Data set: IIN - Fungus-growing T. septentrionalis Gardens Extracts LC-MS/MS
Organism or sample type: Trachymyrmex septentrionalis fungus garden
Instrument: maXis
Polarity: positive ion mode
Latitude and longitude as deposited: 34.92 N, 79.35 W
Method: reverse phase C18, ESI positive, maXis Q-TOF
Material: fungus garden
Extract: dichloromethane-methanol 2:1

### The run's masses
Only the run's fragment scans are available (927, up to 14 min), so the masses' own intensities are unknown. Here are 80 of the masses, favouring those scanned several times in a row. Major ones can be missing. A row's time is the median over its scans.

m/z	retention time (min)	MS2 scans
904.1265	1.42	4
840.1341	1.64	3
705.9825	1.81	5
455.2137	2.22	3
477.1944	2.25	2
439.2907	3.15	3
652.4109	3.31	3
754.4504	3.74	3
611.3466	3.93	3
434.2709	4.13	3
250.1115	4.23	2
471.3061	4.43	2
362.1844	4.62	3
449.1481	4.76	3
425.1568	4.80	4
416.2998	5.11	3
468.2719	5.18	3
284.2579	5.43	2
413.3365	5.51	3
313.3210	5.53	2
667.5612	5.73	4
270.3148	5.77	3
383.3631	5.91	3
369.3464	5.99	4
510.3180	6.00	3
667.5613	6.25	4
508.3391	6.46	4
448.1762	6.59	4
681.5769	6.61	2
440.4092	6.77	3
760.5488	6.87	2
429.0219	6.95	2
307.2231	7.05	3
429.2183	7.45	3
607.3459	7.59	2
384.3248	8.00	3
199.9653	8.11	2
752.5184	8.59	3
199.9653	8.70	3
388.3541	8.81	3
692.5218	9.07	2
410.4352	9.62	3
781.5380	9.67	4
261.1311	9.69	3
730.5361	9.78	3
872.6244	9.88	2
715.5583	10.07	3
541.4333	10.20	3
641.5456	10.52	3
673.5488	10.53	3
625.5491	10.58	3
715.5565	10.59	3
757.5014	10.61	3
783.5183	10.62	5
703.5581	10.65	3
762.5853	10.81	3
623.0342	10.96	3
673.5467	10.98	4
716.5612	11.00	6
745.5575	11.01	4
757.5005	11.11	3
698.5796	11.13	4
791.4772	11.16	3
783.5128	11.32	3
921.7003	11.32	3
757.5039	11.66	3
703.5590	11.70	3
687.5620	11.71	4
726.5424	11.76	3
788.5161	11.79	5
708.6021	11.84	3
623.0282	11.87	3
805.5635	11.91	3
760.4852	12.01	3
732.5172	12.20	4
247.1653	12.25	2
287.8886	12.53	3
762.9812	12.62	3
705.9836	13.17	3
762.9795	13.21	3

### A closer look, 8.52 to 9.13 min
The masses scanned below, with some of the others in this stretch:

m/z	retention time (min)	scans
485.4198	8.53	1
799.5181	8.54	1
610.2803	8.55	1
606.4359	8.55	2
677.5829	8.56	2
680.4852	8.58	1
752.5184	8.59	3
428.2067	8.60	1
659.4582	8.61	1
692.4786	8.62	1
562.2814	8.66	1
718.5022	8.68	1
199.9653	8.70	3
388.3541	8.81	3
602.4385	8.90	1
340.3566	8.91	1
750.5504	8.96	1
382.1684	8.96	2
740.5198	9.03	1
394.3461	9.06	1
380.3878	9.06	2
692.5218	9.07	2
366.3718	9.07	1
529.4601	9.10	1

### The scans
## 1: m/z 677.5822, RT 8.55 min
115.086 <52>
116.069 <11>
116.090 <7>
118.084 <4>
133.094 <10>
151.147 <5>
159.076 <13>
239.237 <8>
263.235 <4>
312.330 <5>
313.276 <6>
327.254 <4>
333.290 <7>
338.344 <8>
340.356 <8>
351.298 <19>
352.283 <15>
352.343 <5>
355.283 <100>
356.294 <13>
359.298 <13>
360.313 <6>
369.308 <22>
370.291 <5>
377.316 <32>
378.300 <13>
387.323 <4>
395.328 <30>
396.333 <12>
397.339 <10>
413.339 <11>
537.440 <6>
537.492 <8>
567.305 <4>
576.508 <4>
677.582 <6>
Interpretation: Best ion formula, uncertain: C41H77N2O5+. The call may need more than this one scan. Confidence 0.56.
Chance of each structure for C41H76N2O5 [M+H]+: CCCCCCCCC=CCCCCCCCC(=O)OC(C=CCCCCCCCC)CCCCCCC(=O)NC(CCCN)C(=O)O (10%); CCCCCC=CCC=CCCCCCCCC(=O)OC(CCCCCCCCC)CCCCCCCC(=O)NC(CCCN)C(=O)O (3%); other (87%)
Peak assignments: 115.086 C5H11N2O+; 116.069 C5H10NO2+; 159.076 C6H11N2O3+; 239.237 C16H31O+; 333.290 C21H37N2O+; 338.344 C22H44NO+; 340.356 C22H46NO+; 351.298 C21H39N2O2+; 352.283 C21H38NO3+; 355.283 C21H39O4+; 356.294 C24H38NO+; 369.308 C21H41N2O3+; 377.316 C23H41N2O2+; 378.300 C23H40NO3+; 395.328 C23H43N2O3+; 397.339 C23H45N2O3+; 413.339 C23H45N2O4+; 537.492 C34H65O4+; 677.582 precursor

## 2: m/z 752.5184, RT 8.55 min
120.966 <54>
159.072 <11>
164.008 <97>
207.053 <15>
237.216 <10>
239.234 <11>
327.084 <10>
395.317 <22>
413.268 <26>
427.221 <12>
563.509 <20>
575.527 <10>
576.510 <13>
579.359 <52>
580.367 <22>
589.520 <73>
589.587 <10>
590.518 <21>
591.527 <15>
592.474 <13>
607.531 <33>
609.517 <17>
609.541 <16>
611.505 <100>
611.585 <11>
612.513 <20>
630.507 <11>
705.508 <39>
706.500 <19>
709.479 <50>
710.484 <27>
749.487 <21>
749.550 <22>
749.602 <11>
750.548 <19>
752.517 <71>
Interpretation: C40H76NNaO8P+; most likely C40H76NO8P as [M+Na]+. No structure assigned. Confidence 0.75. Likely class: Glycerophospholipids.
Peak assignments: 164.008 C2H8NNaO4P+; 395.317 C24H43O4+; 709.479 C38H71NaO8P+ (C2H5N lost); 752.517 precursor

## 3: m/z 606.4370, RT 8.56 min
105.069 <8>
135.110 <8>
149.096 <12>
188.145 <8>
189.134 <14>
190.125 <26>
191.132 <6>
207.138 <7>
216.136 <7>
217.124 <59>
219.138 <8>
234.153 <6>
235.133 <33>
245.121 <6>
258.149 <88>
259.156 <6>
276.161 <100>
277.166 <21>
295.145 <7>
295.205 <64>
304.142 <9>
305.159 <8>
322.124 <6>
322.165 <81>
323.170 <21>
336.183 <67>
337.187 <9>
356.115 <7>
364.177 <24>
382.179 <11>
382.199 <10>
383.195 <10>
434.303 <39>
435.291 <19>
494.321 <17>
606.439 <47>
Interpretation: Tentative formulas, best first: C35H60NO7+, score 0.44.

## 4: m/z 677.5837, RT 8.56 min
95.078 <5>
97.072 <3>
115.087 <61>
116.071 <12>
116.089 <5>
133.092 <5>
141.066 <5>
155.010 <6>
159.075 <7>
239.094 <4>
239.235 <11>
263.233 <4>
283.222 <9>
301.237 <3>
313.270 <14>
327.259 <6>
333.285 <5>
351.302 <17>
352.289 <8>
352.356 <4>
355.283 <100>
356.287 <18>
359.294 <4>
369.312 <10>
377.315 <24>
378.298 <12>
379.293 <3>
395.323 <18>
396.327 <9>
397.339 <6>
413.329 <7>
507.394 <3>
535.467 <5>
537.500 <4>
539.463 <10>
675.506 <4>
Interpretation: Low-mass fragments fit 116.071 C5H10NO2+, 115.087 C5H11N2O+.

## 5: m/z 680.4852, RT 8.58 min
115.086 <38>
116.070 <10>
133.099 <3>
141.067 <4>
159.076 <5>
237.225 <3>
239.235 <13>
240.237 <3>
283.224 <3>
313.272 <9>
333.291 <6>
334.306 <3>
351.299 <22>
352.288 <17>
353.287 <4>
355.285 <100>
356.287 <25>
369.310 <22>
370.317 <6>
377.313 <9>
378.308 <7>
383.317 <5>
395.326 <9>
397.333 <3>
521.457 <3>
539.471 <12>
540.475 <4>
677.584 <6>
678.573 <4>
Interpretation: Low-mass fragments fit 116.070 C5H10NO2+, 115.086 C5H11N2O+.

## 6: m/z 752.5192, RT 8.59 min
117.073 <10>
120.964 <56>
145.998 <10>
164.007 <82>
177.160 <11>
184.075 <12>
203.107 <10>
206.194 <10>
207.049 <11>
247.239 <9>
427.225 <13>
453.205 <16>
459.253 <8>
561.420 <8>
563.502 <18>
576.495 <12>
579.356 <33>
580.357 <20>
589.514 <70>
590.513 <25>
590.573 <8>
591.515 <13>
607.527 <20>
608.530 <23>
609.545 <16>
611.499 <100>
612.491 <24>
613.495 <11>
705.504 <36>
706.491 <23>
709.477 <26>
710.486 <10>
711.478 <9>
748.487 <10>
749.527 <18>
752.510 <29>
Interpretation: Best ion formula, uncertain: C40H76NNaO8P+. Confidence 0.75. Likely class: Glycerophospholipids.
Peak assignments: 145.998 C2H6NNaO3P+; 164.007 C2H8NNaO4P+; 184.075 C12H10NO+; 203.107 C13H15O2+; 459.253 C23H40O7P+; 611.499 C38H68NaO4+; 709.477 C38H71NaO8P+ (C2H5N lost)

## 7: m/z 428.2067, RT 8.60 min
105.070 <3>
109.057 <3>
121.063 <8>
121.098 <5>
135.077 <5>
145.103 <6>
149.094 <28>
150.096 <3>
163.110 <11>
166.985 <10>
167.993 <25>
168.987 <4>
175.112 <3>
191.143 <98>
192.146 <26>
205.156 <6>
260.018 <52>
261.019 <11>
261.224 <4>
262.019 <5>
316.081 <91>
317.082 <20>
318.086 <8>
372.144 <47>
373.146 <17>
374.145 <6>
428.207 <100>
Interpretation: C25H34NOS2+; most likely C25H33NOS2 as [M+H]+. No structure assigned. Confidence 0.93. Likely class: Benzothiazoles.
Peak assignments: 145.103 C8H17S+; 167.993 C7H6NS2+; 191.143 C13H19O+; 260.018 C13H10NOS2+; 316.081 C17H18NOS2+; 372.144 C21H26NOS2+ (C4H8 lost); 428.207 precursor

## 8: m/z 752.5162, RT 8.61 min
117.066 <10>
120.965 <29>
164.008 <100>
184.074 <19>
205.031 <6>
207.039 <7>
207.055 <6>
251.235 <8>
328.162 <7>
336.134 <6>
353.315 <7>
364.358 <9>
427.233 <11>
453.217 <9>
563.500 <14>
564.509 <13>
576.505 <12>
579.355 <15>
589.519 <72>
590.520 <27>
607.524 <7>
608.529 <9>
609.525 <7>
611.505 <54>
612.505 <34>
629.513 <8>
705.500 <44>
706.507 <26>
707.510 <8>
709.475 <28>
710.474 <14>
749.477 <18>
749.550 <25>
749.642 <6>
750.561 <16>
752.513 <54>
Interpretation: Best ion formula, uncertain: C40H76NNaO8P+. Confidence 0.75.
Peak assignments: 164.008 C2H8NNaO4P+; 207.039 C5H13NaO5P+; 328.162 C14H28NNaO4P+; 364.358 C24H46NO+; 612.505 C34H72NNaO4P+; 629.513 C38H70NaO5+; 709.475 C38H71NaO8P+ (C2H5N lost); 710.474 C37H70NNaO8P+ (C3H6 lost); 752.513 precursor

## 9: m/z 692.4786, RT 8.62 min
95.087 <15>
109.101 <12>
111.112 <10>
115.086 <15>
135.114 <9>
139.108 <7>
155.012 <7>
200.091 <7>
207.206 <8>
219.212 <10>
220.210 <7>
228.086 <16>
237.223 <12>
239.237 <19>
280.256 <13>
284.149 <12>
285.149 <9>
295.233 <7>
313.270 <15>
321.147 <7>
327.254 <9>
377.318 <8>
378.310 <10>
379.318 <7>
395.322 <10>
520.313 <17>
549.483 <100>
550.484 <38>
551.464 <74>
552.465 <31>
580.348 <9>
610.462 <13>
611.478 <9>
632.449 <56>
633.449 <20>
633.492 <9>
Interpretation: Mass differences fit C2H8NO4P to 551.464. Low-mass fragments fit 115.086 C5H11N2O+.

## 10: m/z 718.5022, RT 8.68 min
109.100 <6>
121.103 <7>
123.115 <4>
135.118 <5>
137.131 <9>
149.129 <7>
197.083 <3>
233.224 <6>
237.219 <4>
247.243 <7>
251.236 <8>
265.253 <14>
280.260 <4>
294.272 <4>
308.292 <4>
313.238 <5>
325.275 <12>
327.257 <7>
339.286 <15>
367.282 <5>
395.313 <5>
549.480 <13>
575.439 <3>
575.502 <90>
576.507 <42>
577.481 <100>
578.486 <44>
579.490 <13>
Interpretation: Best ion formula, uncertain: C38H73NO9P+.
Peak assignments: 109.100 C8H13+; 237.219 C16H29O+; 247.243 C18H31+; 251.236 C17H31O+; 265.253 C18H33O+; 313.238 C18H33O4+; 325.275 C20H37O3+; 367.282 C22H39O4+; 395.313 C24H43O4+; 575.502 C37H67O4+; 577.481 C36H65O5+

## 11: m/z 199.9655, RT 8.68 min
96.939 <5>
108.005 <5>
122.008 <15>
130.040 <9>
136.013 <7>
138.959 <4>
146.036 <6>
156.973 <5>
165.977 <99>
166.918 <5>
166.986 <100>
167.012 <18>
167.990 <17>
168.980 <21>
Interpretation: Best ion formula, uncertain: C7H6NS3+. The call may need more than this one scan. Confidence 0.77.
Chance of each structure for C7H5NS3 [M+H]+: 2-(disulfanyl)-1,3-benzothiazole, SSc1nc2ccccc2s1 (27%); other (73%)
Peak assignments: 165.977 C7H4NS2+ (H2S lost)

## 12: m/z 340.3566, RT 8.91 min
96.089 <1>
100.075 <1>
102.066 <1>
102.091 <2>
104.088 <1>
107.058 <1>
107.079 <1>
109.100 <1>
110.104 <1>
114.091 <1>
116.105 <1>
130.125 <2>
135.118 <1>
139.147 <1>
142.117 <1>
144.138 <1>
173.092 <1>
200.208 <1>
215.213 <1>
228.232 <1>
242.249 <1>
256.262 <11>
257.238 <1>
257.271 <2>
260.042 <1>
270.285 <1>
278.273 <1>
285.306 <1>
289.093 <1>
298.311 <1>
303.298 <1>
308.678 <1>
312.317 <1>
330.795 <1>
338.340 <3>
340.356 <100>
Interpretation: C22H46NO+; most likely C22H45NO as [M+H]+. No structure assigned. Confidence 0.94. Likely class: Fatty Acyls.
Chance of each structure for C22H45NO [M+H]+: N-hexylhexadecanamide, CCCCCCCCCCCCCCCC(=O)NCCCCCC (44%); other (56%)
Peak assignments: 100.075 C5H10NO+; 102.091 C5H12NO+; 109.100 C8H13+; 114.091 C6H12NO+; 135.118 C10H15+; 139.147 C10H19+; 144.138 C8H18NO+; 228.232 C14H30NO+; 242.249 C15H32NO+ (C7H14 lost); 256.262 C16H34NO+ (C6H12 lost); 298.311 C19H40NO+ (C3H6 lost); 340.356 precursor

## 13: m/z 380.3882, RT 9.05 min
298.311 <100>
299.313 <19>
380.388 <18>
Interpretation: C25H50NO+; most likely C25H49NO as [M+H]+. No structure assigned. Confidence 0.74.
Peak assignments: 298.311 C19H40NO+ (C6H10 lost); 380.388 precursor

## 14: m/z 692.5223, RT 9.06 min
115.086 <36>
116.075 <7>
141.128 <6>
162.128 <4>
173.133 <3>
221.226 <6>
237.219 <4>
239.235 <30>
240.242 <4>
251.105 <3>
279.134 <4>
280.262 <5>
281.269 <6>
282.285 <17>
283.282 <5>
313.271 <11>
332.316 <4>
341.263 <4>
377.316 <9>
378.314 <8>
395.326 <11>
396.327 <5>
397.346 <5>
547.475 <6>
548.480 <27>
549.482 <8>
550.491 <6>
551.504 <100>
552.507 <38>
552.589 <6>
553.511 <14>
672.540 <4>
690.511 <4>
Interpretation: Lipid: PE 32:0 (C37H74NO8P, [M+H]+).
Peak assignments: 141.128 C9H17O+; 162.128 C11H16N+; 221.226 C16H29+; 239.235 C16H31O+; 279.134 C12H24O5P+; 280.262 C18H34NO+; 313.271 C19H37O3+; 377.316 C21H46O3P+; 395.326 C21H48O4P+; 547.475 C35H63O4+; 548.480 C31H67NO4P+; 550.491 C31H69NO4P+; 551.504 C35H67O4+

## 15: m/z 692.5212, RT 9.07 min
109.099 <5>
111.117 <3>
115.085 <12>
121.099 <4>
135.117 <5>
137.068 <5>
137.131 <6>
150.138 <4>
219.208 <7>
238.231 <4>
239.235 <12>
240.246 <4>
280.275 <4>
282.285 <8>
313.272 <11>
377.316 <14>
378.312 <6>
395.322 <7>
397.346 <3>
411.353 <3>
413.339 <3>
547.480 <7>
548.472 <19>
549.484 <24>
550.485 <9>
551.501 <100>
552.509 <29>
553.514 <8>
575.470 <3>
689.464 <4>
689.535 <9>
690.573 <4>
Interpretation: phosphatidylethanolamine; PE 32:0; C37H74NO8P; [M+H]+.
Peak assignments: 135.117 C10H15+; 137.131 C10H17+; 239.235 C16H31O+; 313.272 C19H37O3+; 377.316 C21H46O3P+; 378.312 C20H45NO3P+; 551.501 C35H67O4+

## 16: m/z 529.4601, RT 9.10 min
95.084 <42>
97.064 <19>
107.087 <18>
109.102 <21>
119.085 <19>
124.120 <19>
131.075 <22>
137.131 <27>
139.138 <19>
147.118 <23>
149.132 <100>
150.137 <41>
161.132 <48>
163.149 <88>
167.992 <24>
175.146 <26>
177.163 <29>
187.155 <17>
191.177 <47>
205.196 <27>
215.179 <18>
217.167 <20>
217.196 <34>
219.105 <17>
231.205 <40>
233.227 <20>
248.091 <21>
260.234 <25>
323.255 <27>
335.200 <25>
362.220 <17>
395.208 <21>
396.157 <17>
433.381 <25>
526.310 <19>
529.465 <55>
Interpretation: Best ion formula, uncertain: C35H61O3+.

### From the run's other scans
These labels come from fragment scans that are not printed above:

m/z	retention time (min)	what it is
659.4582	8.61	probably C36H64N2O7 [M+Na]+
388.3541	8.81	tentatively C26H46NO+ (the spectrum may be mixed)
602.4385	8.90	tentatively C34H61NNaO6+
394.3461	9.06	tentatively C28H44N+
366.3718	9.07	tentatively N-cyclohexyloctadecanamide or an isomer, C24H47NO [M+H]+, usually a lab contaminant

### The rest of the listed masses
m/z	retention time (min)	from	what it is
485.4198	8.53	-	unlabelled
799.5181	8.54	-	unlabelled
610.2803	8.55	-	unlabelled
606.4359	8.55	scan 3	unlabelled
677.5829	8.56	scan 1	tentatively C41H77N2O5+
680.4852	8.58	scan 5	unlabelled
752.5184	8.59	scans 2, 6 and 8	probably C40H76NO8P [M+Na]+
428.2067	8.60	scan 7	probably C25H33NOS2 [M+H]+
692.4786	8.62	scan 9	unlabelled
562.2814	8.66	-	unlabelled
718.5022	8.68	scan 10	tentatively C38H73NO9P+
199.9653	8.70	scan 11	tentatively C7H6NS3+
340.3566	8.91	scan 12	probably C22H45NO [M+H]+
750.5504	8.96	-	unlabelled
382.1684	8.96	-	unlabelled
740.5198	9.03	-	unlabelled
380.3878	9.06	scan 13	probably C25H49NO [M+H]+
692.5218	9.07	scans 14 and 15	PE 32:0, C37H74NO8P [M+H]+
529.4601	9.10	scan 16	tentatively C35H61O3+